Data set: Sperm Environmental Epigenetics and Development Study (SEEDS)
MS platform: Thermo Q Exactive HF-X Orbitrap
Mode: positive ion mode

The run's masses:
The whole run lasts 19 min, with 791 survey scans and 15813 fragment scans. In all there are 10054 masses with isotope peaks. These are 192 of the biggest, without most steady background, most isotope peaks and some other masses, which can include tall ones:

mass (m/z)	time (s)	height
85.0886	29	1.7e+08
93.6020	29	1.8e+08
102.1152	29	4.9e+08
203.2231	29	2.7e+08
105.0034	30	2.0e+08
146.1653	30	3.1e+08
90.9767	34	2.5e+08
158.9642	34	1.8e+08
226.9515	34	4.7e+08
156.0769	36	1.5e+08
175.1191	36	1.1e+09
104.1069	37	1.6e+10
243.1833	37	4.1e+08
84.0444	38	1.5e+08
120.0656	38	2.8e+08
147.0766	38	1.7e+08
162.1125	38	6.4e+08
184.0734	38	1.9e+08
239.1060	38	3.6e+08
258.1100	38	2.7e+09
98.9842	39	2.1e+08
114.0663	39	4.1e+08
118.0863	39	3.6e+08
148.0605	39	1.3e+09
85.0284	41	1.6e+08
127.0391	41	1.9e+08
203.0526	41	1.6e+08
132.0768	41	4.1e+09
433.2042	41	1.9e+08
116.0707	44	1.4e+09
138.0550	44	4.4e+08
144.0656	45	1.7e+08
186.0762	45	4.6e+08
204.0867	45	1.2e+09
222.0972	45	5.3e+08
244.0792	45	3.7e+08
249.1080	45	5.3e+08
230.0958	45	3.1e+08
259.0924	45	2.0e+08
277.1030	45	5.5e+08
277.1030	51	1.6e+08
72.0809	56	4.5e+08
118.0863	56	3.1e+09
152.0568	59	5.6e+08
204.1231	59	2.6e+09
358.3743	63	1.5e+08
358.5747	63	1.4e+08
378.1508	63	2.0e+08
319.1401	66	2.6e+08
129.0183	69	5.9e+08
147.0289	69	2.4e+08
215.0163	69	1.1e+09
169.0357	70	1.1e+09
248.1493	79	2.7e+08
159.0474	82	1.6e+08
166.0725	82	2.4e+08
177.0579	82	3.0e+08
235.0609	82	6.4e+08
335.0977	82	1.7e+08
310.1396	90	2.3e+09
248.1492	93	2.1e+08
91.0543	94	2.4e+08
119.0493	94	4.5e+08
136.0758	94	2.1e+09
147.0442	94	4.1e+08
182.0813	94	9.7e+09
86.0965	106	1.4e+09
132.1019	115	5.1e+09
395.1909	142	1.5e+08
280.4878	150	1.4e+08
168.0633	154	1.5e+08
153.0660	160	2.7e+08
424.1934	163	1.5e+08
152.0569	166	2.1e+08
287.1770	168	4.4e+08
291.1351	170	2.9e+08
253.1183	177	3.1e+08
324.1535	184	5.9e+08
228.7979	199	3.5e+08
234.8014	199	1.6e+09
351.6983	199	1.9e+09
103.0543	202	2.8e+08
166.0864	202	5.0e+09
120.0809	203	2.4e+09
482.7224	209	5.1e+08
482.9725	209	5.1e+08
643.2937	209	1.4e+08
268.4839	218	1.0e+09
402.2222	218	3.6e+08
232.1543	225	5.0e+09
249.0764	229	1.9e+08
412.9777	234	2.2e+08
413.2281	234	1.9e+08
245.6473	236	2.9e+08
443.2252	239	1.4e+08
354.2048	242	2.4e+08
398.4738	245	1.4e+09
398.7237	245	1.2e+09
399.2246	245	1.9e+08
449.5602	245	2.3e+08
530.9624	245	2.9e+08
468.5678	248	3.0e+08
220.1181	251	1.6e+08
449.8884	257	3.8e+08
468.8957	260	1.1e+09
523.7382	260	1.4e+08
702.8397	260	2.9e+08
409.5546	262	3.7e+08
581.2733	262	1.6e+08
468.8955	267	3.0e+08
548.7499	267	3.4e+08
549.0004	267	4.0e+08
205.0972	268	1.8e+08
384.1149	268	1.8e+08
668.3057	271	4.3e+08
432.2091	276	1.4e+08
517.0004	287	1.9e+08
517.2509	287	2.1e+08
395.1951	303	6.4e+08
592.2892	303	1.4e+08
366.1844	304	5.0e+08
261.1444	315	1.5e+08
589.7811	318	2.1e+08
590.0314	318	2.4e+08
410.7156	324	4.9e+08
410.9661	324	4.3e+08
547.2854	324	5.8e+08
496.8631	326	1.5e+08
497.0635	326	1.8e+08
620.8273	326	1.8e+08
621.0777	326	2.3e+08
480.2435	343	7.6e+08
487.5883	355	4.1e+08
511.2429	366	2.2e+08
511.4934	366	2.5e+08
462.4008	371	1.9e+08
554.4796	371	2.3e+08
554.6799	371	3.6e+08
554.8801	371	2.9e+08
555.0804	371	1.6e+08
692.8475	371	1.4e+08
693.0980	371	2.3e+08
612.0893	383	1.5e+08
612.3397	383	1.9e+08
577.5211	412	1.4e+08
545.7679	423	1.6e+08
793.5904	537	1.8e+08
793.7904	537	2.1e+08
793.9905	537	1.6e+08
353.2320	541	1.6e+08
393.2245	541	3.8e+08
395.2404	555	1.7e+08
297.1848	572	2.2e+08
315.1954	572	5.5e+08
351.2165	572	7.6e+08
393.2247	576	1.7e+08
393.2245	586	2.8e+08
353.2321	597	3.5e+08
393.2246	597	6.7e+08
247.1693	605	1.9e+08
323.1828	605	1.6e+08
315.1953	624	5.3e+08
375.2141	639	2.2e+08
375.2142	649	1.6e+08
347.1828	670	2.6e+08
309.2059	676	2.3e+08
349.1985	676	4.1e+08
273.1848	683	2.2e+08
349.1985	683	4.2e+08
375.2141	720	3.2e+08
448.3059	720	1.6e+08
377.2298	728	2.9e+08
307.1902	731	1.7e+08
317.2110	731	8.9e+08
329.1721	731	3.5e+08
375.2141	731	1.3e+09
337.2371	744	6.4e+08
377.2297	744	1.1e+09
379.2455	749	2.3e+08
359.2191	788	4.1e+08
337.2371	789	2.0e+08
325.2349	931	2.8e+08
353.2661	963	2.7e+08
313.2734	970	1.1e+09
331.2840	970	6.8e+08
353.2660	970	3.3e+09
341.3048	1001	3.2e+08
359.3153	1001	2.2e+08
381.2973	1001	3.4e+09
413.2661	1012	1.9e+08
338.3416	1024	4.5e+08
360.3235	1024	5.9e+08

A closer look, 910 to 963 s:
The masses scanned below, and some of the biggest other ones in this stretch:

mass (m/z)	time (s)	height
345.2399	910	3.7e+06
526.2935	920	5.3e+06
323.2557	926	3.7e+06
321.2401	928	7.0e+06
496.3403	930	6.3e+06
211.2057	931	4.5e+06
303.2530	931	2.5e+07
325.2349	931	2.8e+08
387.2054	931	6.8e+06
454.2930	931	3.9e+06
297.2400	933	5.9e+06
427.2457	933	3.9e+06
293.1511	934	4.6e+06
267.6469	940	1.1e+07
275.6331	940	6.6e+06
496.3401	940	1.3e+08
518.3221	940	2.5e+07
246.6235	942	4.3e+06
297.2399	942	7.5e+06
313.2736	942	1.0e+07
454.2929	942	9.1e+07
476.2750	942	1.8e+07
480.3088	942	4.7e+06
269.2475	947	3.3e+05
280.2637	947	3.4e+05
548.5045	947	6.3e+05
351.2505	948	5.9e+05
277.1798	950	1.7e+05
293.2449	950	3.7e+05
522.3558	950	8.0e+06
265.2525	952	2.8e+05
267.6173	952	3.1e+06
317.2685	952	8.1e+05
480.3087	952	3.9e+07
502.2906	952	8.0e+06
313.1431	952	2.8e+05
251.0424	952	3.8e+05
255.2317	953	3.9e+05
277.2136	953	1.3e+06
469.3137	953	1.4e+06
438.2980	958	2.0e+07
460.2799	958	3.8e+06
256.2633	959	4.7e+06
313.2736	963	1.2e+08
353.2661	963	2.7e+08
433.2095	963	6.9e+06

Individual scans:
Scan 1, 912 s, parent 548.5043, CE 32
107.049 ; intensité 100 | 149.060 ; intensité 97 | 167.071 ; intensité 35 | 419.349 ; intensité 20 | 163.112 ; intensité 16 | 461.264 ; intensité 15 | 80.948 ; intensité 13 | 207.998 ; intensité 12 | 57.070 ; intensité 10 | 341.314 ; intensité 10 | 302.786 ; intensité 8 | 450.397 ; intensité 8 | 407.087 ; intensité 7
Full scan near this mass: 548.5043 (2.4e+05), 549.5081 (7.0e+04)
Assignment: [M+NH4]+ of C35H62O3; a weak lead is Irganox 1076, CCCCCCCCCCCCCCCCCCOC(=O)CCc1cc(C(C)(C)C)c(O)c(C(C)(C)C)c1 or something close to it.
Peak assignments:
- 57.070 C4H9+
- 107.049 C7H7O+
- 149.060 C9H9O2+
- 163.112 C11H15O+
- 167.071 C9H11O3+

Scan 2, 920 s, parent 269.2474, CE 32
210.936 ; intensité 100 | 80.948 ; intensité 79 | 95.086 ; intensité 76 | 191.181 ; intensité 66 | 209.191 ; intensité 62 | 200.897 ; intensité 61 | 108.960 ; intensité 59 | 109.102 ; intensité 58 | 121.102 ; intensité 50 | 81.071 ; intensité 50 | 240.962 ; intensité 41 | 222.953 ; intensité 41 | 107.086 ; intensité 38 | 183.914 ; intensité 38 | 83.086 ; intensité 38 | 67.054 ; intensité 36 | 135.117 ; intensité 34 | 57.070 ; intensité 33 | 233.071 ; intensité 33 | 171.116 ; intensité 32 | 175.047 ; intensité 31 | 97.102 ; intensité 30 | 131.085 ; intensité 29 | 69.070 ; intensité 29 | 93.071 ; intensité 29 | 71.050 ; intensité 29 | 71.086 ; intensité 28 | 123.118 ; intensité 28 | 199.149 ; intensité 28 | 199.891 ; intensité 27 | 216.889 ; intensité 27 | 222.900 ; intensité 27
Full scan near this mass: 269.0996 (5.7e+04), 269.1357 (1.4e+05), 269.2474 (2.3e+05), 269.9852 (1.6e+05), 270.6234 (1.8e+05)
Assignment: The ion is C17H33O2+. The spectrum may be mixed.

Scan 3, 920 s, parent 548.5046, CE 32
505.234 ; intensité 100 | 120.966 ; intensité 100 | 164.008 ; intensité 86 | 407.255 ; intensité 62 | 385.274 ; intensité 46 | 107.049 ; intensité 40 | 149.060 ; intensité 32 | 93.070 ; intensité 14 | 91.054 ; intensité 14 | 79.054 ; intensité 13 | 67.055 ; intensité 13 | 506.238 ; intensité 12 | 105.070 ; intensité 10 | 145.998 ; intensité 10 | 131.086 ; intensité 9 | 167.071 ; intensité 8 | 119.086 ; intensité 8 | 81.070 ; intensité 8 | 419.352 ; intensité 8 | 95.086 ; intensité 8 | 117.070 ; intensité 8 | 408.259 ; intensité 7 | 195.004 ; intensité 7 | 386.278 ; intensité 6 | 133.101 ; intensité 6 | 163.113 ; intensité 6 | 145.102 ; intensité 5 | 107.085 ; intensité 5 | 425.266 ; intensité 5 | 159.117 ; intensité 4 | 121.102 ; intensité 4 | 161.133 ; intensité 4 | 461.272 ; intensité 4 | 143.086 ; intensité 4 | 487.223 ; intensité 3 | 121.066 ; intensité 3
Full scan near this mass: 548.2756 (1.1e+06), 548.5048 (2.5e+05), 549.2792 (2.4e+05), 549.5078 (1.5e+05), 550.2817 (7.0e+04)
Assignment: The ion is C35H66NO3+. This scan alone may not settle the call. Much of the strong signal is not assigned to this ion. The spectrum may be mixed.

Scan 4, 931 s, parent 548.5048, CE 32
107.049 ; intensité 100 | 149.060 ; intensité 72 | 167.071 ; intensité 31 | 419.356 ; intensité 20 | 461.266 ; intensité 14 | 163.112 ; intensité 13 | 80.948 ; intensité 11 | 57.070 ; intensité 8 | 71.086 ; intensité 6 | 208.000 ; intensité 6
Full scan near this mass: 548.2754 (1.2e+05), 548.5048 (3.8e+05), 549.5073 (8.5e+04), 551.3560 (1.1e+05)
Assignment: [M+NH4]+ of C35H62O3; probably Irganox 1076, CCCCCCCCCCCCCCCCCCOC(=O)CCc1cc(C(C)(C)C)c(O)c(C(C)(C)C)c1 or a near isomer. Class: Fatty Acyls.
Peak assignments:
- 57.070 C4H9+
- 71.086 C5H11+
- 107.049 C7H7O+
- 149.060 C9H9O2+
- 163.112 C11H15O+
- 167.071 C9H11O3+

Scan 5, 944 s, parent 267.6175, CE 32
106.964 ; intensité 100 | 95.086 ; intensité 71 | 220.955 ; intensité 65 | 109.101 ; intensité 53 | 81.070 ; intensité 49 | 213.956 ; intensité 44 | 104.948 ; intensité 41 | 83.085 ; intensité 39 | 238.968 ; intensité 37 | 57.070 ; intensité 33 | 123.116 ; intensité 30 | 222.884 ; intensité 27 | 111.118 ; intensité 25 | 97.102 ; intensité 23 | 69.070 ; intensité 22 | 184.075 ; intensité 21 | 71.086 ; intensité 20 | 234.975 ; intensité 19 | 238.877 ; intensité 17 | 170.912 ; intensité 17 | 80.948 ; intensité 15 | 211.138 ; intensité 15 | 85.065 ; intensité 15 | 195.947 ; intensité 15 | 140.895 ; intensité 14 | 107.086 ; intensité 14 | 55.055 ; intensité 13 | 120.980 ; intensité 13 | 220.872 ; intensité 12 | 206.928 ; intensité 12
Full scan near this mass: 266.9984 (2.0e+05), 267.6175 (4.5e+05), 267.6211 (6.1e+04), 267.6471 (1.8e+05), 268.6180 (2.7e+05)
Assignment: Low-mass fragments fit 57.070 C4H9+, 55.055 C4H7+. The spectrum may be mixed.

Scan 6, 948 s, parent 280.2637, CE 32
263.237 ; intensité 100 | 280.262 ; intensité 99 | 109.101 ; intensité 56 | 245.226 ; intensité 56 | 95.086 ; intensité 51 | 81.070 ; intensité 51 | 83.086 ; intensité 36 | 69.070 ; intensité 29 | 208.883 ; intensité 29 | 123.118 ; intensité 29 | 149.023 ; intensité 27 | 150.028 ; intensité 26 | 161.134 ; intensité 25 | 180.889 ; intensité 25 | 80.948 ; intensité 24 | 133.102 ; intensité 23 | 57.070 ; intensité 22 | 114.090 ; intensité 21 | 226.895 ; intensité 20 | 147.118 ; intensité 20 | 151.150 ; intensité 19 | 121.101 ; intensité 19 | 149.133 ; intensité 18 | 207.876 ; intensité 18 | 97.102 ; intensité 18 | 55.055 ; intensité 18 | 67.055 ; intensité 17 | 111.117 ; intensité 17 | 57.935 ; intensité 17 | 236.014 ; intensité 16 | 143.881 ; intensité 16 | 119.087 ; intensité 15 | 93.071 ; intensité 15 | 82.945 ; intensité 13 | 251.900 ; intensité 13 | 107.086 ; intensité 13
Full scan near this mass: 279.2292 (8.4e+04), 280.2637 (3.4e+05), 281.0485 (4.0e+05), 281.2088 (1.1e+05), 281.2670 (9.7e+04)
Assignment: Precursor loses NH3 to 263.237, H2O + NH3 to 245.226. Ranked ion formulas (unconfirmed): C18H34NO+ 0.88. The first would be C18H33NO as [M+H]+. Under C18H34NO+: peaks explained: 263.237 C18H31O+, 245.226 C18H29+, 149.133 C11H17+, 147.118 C11H15+, 123.118 C9H15+, 121.101 C9H13+, 111.117 C8H15+, 109.101 C8H13+, 107.086 C8H11+, 97.102 C7H13+, 95.086 C7H11+, 93.071 C7H9+, 83.086 C6H11+, 81.070 C6H9+, 69.070 C5H9+, 67.055 C5H7+, 57.070 C4H9+, 55.055 C4H7+.

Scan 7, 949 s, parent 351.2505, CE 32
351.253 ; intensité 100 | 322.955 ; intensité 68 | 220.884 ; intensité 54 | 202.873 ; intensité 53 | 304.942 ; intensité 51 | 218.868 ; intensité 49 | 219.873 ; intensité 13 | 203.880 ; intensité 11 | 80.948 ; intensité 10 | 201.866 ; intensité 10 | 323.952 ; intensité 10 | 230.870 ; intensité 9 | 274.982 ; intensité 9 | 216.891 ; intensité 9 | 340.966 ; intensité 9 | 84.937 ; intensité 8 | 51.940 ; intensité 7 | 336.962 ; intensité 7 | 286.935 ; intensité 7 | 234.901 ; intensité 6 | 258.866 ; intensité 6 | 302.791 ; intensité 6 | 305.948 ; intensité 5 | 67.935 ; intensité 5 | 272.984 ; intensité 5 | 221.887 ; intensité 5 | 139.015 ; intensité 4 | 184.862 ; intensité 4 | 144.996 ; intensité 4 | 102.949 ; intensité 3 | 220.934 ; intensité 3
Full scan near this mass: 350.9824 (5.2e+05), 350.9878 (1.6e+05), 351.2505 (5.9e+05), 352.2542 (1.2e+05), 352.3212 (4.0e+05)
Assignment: The ion is C19H36NaO4+. This ion alone may not settle the call. Much of the strong signal is not assigned to this ion. The spectrum may be mixed.

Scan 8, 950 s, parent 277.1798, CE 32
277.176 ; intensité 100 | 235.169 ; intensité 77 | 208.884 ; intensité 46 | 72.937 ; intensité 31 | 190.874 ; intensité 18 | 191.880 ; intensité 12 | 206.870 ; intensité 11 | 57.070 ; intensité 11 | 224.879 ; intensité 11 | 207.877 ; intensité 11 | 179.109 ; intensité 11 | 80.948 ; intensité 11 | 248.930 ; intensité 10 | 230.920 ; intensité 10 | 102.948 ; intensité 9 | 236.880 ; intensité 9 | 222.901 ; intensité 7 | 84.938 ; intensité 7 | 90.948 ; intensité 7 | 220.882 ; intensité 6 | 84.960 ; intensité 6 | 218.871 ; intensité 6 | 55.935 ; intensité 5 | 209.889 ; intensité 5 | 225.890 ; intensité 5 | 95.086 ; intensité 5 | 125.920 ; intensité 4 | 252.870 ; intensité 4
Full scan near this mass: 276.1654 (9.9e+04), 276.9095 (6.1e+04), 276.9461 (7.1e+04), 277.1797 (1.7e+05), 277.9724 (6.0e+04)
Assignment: Precursor loses C2H2O to 235.169. Low-mass fragments fit 95.086 C7H11+, 57.070 C4H9+. The spectrum may be mixed.

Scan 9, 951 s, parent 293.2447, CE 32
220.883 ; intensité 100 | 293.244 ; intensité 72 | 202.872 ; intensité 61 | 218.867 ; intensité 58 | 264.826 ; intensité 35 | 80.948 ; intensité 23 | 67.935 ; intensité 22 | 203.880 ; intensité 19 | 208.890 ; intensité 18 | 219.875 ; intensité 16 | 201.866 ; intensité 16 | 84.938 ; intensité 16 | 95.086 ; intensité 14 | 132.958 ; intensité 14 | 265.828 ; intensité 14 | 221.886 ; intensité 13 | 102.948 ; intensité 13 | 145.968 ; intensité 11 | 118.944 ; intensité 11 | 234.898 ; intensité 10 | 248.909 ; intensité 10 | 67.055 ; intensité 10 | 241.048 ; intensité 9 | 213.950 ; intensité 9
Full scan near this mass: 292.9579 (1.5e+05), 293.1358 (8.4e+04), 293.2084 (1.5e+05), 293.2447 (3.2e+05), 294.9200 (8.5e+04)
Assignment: Likely inorganic or metal-containing ion. The spectrum may be mixed.

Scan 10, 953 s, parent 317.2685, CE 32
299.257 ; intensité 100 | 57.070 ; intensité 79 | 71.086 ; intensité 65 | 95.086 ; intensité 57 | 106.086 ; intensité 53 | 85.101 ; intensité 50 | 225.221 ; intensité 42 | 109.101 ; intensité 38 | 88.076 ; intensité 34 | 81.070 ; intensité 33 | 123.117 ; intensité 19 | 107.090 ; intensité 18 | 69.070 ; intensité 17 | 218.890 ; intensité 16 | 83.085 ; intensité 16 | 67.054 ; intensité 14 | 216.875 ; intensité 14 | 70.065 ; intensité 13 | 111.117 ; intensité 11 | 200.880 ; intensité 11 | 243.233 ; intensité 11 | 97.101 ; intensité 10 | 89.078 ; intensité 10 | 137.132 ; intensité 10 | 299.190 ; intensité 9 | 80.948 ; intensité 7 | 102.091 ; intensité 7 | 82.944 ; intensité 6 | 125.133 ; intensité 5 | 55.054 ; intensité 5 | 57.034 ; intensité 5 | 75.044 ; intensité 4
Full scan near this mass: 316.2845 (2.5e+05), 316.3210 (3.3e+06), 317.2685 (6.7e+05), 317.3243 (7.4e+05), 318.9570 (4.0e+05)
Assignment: Low-mass fragments fit 125.133 C9H17+, 111.117 C8H15+, 109.101 C8H13+, 106.086 C4H12NO2+, 102.091 C5H12NO+, 97.101 C7H13+, 95.086 C7H11+, 88.076 C4H10NO+, 85.101 C6H13+, 83.085 C6H11+, 81.070 C6H9+, 71.086 C5H11+, 70.065 C4H8N+, 69.070 C5H9+, 67.054 C5H7+, 57.070 C4H9+, 55.054 C4H7+. The spectrum may be mixed.

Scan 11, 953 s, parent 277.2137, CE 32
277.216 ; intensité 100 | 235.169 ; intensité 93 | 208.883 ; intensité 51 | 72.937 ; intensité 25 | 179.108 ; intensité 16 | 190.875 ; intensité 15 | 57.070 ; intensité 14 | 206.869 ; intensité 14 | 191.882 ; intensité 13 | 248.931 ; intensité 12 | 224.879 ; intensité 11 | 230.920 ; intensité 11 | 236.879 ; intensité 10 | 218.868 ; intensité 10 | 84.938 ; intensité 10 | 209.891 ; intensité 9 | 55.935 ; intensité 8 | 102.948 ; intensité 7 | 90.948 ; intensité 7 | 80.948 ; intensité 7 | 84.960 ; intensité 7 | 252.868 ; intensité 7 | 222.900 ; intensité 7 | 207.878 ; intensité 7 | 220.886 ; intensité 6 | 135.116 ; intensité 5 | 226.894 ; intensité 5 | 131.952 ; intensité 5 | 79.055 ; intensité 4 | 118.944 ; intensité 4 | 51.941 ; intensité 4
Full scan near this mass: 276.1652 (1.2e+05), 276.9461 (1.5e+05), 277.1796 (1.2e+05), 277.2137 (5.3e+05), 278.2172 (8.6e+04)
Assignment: Ion formula probably C18H29O2+.

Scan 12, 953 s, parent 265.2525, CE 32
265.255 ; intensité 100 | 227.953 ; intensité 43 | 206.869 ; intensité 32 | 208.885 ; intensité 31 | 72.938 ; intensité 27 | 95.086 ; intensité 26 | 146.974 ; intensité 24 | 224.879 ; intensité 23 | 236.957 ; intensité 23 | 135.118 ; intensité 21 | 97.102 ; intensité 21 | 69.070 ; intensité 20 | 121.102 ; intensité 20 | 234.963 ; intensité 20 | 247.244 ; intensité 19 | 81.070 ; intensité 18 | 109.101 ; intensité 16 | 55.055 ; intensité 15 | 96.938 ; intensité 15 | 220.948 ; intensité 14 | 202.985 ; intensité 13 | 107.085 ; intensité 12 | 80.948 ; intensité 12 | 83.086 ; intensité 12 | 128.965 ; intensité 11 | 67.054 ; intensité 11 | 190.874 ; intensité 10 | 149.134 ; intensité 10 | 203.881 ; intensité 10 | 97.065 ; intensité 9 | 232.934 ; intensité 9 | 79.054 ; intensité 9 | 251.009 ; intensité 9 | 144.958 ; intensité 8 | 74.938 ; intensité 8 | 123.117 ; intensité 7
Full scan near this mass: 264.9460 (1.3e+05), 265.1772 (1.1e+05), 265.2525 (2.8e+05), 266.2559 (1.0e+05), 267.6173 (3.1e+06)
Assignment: Low-mass fragments fit 123.117 C9H15+, 109.101 C8H13+, 97.102 C7H13+, 97.065 C6H9O+, 83.086 C6H11+, 81.070 C6H9+, 79.054 C6H7+, 69.070 C5H9+, 67.054 C5H7+, 55.055 C4H7+. The spectrum may be mixed.

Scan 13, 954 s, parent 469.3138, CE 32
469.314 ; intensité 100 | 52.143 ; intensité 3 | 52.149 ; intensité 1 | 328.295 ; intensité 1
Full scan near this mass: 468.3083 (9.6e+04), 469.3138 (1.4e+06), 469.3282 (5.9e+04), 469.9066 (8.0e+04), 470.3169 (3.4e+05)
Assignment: Ion formula probably C22H47NO7P+. The selected precursor is its M+1 isotope peak.

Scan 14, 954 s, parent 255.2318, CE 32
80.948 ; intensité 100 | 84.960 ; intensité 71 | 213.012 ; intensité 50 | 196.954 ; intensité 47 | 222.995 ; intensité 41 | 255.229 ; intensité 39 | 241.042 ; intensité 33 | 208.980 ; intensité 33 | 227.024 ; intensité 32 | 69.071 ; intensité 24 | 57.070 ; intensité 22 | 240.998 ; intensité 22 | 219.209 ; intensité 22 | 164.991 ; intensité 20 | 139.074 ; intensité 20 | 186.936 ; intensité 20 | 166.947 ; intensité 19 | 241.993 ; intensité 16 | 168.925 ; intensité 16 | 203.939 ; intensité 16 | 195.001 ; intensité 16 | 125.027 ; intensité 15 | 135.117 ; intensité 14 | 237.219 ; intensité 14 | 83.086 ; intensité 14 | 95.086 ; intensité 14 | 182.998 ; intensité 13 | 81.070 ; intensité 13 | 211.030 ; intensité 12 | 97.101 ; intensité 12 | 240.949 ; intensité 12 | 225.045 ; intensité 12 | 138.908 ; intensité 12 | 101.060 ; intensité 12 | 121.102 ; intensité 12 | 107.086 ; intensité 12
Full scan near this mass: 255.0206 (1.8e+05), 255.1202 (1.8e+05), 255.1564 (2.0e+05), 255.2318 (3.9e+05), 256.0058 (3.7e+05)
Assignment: Ion formula probably C16H31O2+. Much of the strong signal is not assigned to this ion. The spectrum may be mixed.

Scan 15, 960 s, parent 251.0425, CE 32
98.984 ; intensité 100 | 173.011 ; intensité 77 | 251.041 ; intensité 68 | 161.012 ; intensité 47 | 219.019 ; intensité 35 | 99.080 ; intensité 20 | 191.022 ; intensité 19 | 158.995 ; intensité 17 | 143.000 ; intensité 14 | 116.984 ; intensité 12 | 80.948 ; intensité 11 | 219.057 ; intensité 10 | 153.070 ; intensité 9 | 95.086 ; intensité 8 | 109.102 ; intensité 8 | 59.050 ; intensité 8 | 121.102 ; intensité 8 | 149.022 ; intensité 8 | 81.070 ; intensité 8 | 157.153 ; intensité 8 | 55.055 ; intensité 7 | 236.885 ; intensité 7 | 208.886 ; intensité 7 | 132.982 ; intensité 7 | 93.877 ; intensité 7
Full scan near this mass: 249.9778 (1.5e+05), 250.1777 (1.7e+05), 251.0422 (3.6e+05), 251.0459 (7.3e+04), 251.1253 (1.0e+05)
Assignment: Likely metal adduct ion. The spectrum may be mixed.

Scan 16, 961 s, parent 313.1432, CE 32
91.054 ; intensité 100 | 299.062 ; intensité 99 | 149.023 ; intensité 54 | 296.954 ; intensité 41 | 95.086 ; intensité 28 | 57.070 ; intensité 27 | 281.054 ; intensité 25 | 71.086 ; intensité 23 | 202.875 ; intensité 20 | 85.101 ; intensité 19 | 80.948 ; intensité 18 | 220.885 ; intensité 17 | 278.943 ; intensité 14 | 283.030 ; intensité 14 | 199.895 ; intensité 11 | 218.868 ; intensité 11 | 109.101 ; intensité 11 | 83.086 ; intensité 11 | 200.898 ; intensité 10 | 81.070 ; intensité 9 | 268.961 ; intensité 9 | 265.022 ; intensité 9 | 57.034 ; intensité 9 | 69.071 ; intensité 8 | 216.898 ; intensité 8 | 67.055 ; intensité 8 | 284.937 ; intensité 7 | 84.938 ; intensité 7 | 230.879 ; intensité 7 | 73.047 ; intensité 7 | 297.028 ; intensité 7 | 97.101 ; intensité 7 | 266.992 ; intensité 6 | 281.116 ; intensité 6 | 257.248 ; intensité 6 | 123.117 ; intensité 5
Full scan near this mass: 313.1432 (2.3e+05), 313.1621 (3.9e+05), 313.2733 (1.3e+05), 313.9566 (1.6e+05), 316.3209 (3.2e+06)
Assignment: Low-mass fragments fit 123.117 C9H15+, 109.101 C8H13+, 97.101 C7H13+, 95.086 C7H11+, 91.054 C7H7+, 85.101 C6H13+, 83.086 C6H11+, 81.070 C6H9+, 71.086 C5H11+, 57.070 C4H9+, 57.034 C3H5O+. Commonly read as 91.054 (benzyl or tropylium), though other structures fit. The spectrum may be mixed.

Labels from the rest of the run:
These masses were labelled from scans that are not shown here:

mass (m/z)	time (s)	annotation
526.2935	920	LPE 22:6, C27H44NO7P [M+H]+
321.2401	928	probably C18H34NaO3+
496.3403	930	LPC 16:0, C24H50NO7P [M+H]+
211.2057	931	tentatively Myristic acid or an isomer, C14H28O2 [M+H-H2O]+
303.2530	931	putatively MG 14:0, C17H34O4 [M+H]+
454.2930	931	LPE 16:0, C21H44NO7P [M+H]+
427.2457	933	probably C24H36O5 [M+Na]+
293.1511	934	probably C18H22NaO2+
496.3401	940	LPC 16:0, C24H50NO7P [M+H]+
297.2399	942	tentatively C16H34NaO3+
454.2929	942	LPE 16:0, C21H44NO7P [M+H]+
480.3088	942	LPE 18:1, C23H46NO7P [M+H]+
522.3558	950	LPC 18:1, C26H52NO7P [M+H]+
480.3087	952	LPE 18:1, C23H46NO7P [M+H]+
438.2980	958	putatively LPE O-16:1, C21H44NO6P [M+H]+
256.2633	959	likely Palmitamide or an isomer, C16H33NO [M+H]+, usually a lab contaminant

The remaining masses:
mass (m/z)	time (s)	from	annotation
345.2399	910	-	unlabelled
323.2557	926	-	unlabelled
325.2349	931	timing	probably [M+Na]+ of the molecule that gives 303.2530 (putatively MG 14:0)
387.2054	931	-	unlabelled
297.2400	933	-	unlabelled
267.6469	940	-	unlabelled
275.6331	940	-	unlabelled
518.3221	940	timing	probably [M+Na]+ of the molecule that gives 496.3401 (LPC 16:0)
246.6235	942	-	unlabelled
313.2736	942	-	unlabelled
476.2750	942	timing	probably [M+Na]+ of the molecule that gives 454.2929 (LPE 16:0)
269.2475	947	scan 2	probably C17H33O2+ (the spectrum may be mixed)
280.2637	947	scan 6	unlabelled
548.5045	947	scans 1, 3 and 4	likely Irganox 1076 or an isomer, C35H62O3 [M+NH4]+, usually a lab contaminant
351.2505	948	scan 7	probably C19H36NaO4+ (the spectrum may be mixed)
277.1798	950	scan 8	unlabelled
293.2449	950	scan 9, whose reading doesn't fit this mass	unlabelled
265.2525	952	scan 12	unlabelled
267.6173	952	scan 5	unlabelled
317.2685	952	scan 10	unlabelled
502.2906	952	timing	probably [M+Na]+ of the molecule that gives 480.3087 (LPE 18:1)
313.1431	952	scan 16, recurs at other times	unlabelled (perhaps background, or a peak's tail)
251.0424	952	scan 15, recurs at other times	probably a metal adduct ion (perhaps background, or a peak's tail)
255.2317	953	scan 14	tentatively C16H31O2+ (the spectrum may be mixed)
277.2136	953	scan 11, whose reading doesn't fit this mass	unlabelled
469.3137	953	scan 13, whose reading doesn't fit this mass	unlabelled
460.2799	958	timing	probably [M+Na]+ of the molecule that gives 438.2980 (putatively LPE O-16:1)
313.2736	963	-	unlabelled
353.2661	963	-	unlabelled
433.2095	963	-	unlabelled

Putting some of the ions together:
- At 931 s, 2 masses probably come from one molecule, putatively MG 14:0 (C17H34O4): 303.2530 [M+H]+ and 325.2349 [M+Na]+.
- At 940 s, 2 masses probably come from one molecule, LPC 16:0 (C24H50NO7P): 496.3401 [M+H]+ and 518.3221 [M+Na]+.
- At 942 s, 2 masses probably come from one molecule, LPE 16:0 (C21H44NO7P): 454.2929 [M+H]+ and 476.2750 [M+Na]+.
- At 952 s, 2 masses probably come from one molecule, LPE 18:1 (C23H46NO7P): 480.3087 [M+H]+ and 502.2906 [M+Na]+.
- At 958 s, 2 masses probably come from one molecule, putatively LPE O-16:1 (C21H44NO6P): 438.2980 [M+H]+ and 460.2799 [M+Na]+.